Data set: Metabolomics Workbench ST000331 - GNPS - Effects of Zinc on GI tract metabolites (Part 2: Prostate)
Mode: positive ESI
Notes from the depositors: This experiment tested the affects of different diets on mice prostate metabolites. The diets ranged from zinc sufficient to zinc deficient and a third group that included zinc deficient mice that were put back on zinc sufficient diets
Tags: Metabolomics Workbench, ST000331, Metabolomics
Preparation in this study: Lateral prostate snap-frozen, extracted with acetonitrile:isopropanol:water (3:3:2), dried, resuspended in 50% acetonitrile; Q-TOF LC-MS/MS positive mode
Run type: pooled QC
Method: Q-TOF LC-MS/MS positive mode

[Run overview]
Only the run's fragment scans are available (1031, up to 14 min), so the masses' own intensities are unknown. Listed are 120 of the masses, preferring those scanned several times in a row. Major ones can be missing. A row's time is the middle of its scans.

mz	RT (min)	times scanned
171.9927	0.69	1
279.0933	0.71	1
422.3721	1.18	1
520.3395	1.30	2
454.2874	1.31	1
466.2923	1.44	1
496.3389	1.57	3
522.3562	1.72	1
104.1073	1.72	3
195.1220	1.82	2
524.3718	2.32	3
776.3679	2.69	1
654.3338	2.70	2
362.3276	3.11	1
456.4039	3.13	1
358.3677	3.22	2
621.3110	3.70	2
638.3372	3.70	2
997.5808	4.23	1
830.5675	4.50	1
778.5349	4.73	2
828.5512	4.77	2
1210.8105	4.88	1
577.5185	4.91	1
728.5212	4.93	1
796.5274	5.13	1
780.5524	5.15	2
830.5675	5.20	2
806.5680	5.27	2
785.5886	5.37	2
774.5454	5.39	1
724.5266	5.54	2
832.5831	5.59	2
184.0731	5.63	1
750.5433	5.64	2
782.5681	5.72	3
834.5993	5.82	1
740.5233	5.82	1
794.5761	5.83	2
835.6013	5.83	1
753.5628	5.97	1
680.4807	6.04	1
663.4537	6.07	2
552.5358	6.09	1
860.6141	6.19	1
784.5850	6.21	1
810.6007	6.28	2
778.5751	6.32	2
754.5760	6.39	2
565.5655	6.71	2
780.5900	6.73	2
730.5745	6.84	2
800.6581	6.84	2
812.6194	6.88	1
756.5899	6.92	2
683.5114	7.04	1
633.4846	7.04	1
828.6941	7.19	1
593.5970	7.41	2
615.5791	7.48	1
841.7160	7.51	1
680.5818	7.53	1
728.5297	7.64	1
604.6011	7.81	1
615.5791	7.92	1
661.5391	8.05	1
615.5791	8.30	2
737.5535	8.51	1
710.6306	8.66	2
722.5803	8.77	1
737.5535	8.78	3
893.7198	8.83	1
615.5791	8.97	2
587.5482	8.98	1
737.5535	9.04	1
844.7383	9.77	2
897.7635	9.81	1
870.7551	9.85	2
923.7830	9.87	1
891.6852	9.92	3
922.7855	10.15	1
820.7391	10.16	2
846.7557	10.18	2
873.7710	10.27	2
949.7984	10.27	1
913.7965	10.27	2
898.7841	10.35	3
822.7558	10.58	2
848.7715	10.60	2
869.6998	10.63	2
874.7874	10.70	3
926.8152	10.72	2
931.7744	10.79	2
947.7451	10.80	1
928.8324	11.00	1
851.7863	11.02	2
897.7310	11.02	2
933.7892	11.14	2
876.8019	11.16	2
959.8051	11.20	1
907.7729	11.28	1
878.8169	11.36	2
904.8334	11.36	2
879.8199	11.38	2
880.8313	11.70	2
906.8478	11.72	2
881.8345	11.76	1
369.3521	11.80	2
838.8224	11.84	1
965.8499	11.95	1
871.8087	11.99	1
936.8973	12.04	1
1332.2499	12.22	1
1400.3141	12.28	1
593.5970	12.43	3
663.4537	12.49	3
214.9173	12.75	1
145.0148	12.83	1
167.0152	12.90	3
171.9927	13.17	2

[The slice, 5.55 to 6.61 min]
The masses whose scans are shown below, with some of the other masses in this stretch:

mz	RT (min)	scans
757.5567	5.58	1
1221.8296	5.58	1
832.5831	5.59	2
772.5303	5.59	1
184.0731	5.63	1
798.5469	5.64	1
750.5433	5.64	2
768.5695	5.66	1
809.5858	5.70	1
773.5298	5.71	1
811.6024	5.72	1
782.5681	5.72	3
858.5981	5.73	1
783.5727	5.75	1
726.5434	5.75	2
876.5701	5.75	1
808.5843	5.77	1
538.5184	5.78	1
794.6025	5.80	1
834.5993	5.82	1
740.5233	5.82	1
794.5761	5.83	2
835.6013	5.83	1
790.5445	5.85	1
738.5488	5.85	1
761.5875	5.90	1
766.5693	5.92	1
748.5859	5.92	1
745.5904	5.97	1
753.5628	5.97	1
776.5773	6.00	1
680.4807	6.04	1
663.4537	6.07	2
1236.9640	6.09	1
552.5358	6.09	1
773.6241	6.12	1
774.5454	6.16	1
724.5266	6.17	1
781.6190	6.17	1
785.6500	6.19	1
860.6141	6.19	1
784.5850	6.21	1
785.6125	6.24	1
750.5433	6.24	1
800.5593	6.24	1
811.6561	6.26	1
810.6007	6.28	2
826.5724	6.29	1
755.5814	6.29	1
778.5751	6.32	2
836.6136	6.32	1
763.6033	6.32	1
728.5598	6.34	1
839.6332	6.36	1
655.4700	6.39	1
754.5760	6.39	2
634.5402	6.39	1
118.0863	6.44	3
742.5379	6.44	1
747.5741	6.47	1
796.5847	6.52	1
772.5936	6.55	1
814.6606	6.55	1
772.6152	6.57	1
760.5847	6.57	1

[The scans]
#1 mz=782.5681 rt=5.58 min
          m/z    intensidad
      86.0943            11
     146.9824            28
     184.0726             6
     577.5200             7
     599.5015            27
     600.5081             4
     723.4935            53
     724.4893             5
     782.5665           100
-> Likely the lipid PC 34:1 (C42H82NO8P, [M+Na]+).
Assigned peaks:
m/z 782.5665 precursor
m/z 724.4893 C38H72NNaO8P+
m/z 723.4935 C39H73NaO8P+
m/z 600.5081 C33H72NNaO4P+
m/z 599.5015 C37H68NaO4+
m/z 577.5200 C37H69O4+
m/z 146.9824 C2H5NaO4P+

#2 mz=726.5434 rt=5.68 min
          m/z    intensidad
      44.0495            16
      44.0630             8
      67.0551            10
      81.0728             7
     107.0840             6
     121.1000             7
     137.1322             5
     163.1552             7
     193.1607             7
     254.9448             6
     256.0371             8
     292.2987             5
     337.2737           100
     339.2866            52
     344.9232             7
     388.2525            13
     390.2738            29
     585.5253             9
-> Likely the lipid PE O-36:4 (C41H76NO7P, [M+H]+).
Assigned peaks:
m/z 585.5253 C39H69O3+
m/z 337.2737 C21H37O3+
m/z 256.0371 C10H11NO5P+
m/z 137.1322 C10H17+
m/z 67.0551 C5H7+
m/z 44.0495 C2H6N+

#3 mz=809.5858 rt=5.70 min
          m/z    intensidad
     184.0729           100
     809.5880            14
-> Ion formula probably C44H84NNaO8P+. The selected precursor is its M+1 isotope peak.

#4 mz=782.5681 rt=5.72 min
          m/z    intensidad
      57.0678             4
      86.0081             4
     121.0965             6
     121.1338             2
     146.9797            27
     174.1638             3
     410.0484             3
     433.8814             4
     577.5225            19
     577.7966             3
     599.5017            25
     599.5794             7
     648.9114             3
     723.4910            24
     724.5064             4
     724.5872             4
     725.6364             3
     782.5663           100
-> Ion formula probably C42H82NNaO8P+.

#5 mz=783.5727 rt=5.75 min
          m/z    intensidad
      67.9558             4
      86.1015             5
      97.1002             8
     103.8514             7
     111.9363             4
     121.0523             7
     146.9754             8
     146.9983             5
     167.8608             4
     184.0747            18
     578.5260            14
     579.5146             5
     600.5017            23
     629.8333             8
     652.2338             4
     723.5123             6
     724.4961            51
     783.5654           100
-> Ion formula probably C42H82NNaO8P+. The selected precursor is its M+1 isotope peak.

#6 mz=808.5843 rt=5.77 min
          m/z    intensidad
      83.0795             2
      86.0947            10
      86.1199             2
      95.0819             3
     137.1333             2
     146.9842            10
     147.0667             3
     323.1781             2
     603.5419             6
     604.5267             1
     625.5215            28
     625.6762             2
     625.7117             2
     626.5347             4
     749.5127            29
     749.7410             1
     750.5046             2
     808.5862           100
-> Ion formula probably C44H84NNaO8P+.

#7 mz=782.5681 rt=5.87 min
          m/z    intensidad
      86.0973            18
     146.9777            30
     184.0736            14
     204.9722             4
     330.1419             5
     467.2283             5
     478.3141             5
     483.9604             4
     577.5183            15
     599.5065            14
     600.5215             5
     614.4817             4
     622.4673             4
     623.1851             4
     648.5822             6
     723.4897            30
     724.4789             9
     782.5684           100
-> Ion formula probably C42H82NNaO8P+.

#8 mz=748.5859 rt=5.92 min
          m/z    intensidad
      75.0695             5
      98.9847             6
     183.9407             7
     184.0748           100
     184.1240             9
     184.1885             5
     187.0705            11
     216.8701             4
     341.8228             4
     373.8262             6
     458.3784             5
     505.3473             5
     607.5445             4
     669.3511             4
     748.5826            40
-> Lipid: PC 33:0 (C41H82NO8P, [M+H]+).
Assigned peaks:
m/z 748.5826 precursor
m/z 184.0748 C12H10NO+
m/z 98.9847 H4O4P+

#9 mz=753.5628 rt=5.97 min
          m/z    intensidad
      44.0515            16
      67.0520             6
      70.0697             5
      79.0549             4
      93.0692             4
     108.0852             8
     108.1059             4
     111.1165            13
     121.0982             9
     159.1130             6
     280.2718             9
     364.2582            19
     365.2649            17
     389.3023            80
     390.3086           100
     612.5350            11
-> Not annotated.

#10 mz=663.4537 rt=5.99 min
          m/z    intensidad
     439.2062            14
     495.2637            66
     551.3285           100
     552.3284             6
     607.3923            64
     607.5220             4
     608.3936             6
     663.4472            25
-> [M+H]+, C42H63O4P, CC(C)(C)c1ccc(OP(=O)(Oc2ccc(C(C)(C)C)cc2C(C)(C)C)Oc2ccc(C(C)(C)C)cc2C(C)(C)C)c(C(C)(C)C)c1, Tris(2,4-di-tert-butylphenyl)phosphate [level 2].
Assigned peaks:
m/z 663.4472 precursor
m/z 607.3923 C38H56O4P+
m/z 551.3285 C34H48O4P+

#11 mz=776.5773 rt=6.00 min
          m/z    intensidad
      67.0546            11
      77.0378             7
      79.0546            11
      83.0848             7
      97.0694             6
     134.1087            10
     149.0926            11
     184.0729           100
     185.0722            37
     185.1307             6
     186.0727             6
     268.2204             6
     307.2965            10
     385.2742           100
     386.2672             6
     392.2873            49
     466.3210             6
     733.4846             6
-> Not annotated.

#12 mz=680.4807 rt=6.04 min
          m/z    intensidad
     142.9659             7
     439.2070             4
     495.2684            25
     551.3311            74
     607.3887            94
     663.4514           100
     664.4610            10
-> Appears at about the same time as scan 10, and together they fit one molecule, C42H63O4P, as [M+H]+ there and [M+NH4]+ here. The ion is then C42H67NO4P+.

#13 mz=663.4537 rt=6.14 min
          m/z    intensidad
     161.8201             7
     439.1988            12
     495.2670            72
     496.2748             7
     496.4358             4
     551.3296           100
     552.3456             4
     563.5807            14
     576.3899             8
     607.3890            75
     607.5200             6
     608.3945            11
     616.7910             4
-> Likely Tris(2,4-di-tert-butylphenyl)phosphate, CC(C)(C)c1ccc(OP(=O)(Oc2ccc(C(C)(C)C)cc2C(C)(C)C)Oc2ccc(C(C)(C)C)cc2C(C)(C)C)c(C(C)(C)C)c1 (C42H63O4P, [M+H]+).
Assigned peaks:
m/z 551.3296 C34H48O4P+
m/z 495.2670 C30H40O4P+
Possible structures for C42H63O4P [M+H]+ (probability):
Tris(2,4-di-tert-butylphenyl)phosphate, CC(C)(C)c1ccc(OP(=O)(Oc2ccc(C(C)(C)C)cc2C(C)(C)C)Oc2ccc(C(C)(C)C)cc2C(C)(C)C)c(C(C)(C)C)c1: 0.90
something else: 0.10

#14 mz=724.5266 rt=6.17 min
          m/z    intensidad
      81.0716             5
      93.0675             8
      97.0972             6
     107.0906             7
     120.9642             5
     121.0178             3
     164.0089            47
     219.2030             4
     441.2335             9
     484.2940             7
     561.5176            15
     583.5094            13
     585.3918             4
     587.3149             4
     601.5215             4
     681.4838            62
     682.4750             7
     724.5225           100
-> C39H76NNaO7P+; most likely C39H76NO7P as [M+Na]+. No structure assigned.
Assigned peaks:
m/z 724.5225 precursor
m/z 681.4838 C37H71NaO7P+
m/z 585.3918 C32H58O7P+
m/z 164.0089 C2H8NNaO4P+

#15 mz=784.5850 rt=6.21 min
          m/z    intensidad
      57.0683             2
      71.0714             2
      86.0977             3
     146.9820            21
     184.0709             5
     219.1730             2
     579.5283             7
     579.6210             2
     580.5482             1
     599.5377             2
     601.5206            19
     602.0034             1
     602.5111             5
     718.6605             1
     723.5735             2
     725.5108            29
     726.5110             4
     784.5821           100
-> Ion formula probably C42H84NNaO8P+.
Assigned peaks:
m/z 784.5821 precursor
m/z 725.5108 C39H75NaO8P+
m/z 602.5111 C36H69NNaO4+
m/z 601.5206 C39H69O4+
m/z 599.5377 C38H72NaO3+
m/z 146.9820 C2H5NaO4P+

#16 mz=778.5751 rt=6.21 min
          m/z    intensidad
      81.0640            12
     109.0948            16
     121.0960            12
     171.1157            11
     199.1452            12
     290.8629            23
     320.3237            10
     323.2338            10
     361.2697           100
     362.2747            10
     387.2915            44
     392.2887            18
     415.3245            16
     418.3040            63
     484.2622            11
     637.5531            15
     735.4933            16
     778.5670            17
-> Ion formula probably C45H81NO7P+.

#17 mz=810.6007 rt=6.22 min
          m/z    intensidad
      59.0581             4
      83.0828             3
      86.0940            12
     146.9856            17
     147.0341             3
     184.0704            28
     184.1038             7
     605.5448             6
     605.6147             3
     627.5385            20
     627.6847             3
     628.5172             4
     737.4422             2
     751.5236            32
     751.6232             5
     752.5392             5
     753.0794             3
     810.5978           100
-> Tentatively the lipid PC 36:1 (C44H86NO8P, [M+Na]+).

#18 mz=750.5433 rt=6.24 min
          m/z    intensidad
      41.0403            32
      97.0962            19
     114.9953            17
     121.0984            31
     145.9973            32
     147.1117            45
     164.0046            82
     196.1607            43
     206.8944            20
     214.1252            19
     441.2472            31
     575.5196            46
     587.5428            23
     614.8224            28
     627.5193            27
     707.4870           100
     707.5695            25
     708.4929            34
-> Tentatively the lipid PE O-36:3 (C41H78NO7P, [M+Na]+).

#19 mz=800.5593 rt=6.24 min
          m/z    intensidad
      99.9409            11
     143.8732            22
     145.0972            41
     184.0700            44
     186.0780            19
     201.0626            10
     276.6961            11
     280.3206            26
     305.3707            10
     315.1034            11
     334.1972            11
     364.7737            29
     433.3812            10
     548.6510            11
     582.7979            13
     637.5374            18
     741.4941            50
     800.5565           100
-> Ion formula probably C45H80NNaO7P+. Another ion of the same compound would help confirm this.

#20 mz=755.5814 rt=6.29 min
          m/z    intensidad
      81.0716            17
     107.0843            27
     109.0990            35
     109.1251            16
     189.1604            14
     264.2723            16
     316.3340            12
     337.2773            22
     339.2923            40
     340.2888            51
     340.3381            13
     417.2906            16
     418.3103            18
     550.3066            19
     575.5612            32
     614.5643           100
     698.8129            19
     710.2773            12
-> Ion formula probably C43H81NO7P+. The selected precursor is its M+1 isotope peak.

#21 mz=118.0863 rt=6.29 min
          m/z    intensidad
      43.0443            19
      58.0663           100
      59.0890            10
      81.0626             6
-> Ion formula probably C5H12NO2+. A better scan would help confirm this.

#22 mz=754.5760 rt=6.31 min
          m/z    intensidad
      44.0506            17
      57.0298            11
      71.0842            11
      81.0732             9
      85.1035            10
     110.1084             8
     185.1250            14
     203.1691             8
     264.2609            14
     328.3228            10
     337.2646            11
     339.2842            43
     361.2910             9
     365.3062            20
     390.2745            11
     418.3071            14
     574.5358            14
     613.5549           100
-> Likely the lipid PE O-38:4 (C43H80NO7P, [M+H]+).
Assigned peaks:
m/z 613.5549 C41H73O3+
m/z 574.5358 C41H68N+
m/z 418.3071 C22H45NO4P+

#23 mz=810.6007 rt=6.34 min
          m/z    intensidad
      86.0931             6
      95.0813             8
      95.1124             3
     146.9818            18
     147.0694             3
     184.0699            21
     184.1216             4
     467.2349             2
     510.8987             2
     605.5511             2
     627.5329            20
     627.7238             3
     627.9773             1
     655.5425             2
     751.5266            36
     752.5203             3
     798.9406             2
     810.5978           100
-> Tentatively the lipid PC 36:1 (C44H86NO8P, [M+Na]+). A better scan would help confirm this.
Assigned peaks:
m/z 810.5978 precursor
m/z 752.5203 C40H76NNaO8P+
m/z 751.5266 C41H77NaO8P+
m/z 655.5425 C39H76O5P+
m/z 605.5511 C39H73O4+
m/z 146.9818 C2H5NaO4P+

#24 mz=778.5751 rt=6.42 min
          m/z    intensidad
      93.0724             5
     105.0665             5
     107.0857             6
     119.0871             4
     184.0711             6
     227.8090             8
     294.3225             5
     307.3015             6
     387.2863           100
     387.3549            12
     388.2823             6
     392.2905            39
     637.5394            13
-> Ion formula probably C45H81NO7P+.

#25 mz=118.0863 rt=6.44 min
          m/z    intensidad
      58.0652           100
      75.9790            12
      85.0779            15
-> The ion is C5H12NO2+.
Assigned peaks:
m/z 58.0652 C3H8N+

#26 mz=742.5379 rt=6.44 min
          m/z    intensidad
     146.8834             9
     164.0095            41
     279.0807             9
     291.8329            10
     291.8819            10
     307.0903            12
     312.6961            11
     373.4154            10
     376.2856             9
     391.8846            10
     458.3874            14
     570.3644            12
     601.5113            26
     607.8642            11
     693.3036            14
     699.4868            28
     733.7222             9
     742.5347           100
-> Ion formula probably C39H78NNaO8P+.

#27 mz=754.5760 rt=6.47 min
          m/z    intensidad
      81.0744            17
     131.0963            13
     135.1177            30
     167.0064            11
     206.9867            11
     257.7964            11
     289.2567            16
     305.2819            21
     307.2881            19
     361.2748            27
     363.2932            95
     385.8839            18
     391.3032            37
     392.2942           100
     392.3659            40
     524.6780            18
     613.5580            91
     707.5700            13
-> [M+H]+ of PE O-38:4, C43H80NO7P.

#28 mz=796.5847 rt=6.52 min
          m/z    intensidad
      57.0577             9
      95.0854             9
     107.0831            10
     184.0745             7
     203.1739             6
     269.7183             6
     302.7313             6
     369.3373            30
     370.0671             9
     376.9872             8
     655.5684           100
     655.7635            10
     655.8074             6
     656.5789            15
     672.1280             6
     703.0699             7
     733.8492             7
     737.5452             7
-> Ion formula probably C43H84NNaO8P+.

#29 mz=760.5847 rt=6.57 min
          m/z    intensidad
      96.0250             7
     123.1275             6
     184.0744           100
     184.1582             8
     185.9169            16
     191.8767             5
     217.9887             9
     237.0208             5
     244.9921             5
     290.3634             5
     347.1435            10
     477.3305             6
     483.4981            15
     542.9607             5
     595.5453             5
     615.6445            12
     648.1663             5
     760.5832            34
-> PC 34:1, C42H82NO8P, [M+H]+; phosphatidylcholine by its class-specific fragments.
Assigned peaks:
m/z 760.5832 precursor
m/z 595.5453 C41H71O2+

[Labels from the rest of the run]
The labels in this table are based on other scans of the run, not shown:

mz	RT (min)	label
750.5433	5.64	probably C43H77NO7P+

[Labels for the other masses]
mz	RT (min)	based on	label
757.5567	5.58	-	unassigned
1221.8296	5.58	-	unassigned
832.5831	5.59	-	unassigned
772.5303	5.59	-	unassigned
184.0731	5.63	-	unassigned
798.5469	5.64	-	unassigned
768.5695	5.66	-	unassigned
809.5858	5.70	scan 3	perhaps an isotope peak of C44H84NNaO8P+
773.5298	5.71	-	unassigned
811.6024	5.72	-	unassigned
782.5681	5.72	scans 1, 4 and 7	likely PC 34:1, C42H82NO8P [M+Na]+
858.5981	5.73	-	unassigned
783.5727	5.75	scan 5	perhaps an isotope peak of C42H82NNaO8P+
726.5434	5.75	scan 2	likely PE O-36:4, C41H76NO7P [M+H]+
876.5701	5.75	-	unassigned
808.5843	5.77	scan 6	tentatively C44H84NNaO8P+
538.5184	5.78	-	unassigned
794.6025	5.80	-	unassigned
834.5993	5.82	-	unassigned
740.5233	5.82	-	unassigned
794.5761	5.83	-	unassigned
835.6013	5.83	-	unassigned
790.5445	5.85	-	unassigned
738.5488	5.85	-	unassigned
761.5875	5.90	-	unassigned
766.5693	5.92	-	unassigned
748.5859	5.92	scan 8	PC 33:0, C41H82NO8P [M+H]+
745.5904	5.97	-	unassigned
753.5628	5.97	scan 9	unassigned
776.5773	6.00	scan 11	unassigned
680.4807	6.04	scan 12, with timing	probably [M+NH4]+ of the molecule that gives 663.4537 (putatively Tris(2,4-di-tert-butylphenyl)phosphate), usually a lab contaminant
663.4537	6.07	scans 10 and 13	putatively Tris(2,4-di-tert-butylphenyl)phosphate, C42H63O4P [M+H]+, usually a lab contaminant
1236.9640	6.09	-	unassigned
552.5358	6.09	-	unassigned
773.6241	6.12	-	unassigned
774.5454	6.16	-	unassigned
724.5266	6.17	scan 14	probably C39H76NO7P [M+Na]+
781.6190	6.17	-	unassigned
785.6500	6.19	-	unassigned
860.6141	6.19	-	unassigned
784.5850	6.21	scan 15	tentatively C42H84NNaO8P+
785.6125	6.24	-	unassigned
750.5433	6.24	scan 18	tentatively PE O-36:3, C41H78NO7P [M+Na]+
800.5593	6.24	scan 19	tentatively C45H80NNaO7P+
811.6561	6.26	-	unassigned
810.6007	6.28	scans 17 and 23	tentatively PC 36:1, C44H86NO8P [M+Na]+
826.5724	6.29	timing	probably [M+K]+ of the molecule that gives 810.6007 (tentatively PC 36:1)
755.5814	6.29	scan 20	perhaps an isotope peak of C43H81NO7P+
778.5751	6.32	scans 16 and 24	tentatively C45H81NO7P+
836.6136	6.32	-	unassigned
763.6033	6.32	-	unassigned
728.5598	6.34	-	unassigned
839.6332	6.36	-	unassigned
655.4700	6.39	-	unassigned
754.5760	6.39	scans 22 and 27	likely PE O-38:4, C43H80NO7P [M+H]+
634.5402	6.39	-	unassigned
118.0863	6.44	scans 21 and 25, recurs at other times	tentatively C5H12NO2+ (perhaps background, or a peak's tail)
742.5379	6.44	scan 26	tentatively C39H78NNaO8P+
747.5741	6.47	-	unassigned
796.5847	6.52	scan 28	tentatively C43H84NNaO8P+
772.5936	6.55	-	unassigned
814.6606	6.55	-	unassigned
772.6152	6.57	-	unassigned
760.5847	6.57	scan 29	PC 34:1, C42H82NO8P [M+H]+

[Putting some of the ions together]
- At 6.07 min, 2 masses probably come from one molecule, putatively Tris(2,4-di-tert-butylphenyl)phosphate (C42H63O4P), usually a lab contaminant: 663.4537 [M+H]+ and 680.4807 [M+NH4]+.
- At 6.28 min, 2 masses probably come from one molecule, tentatively PC 36:1 (C44H86NO8P): 810.6007 [M+Na]+ and 826.5724 [M+K]+.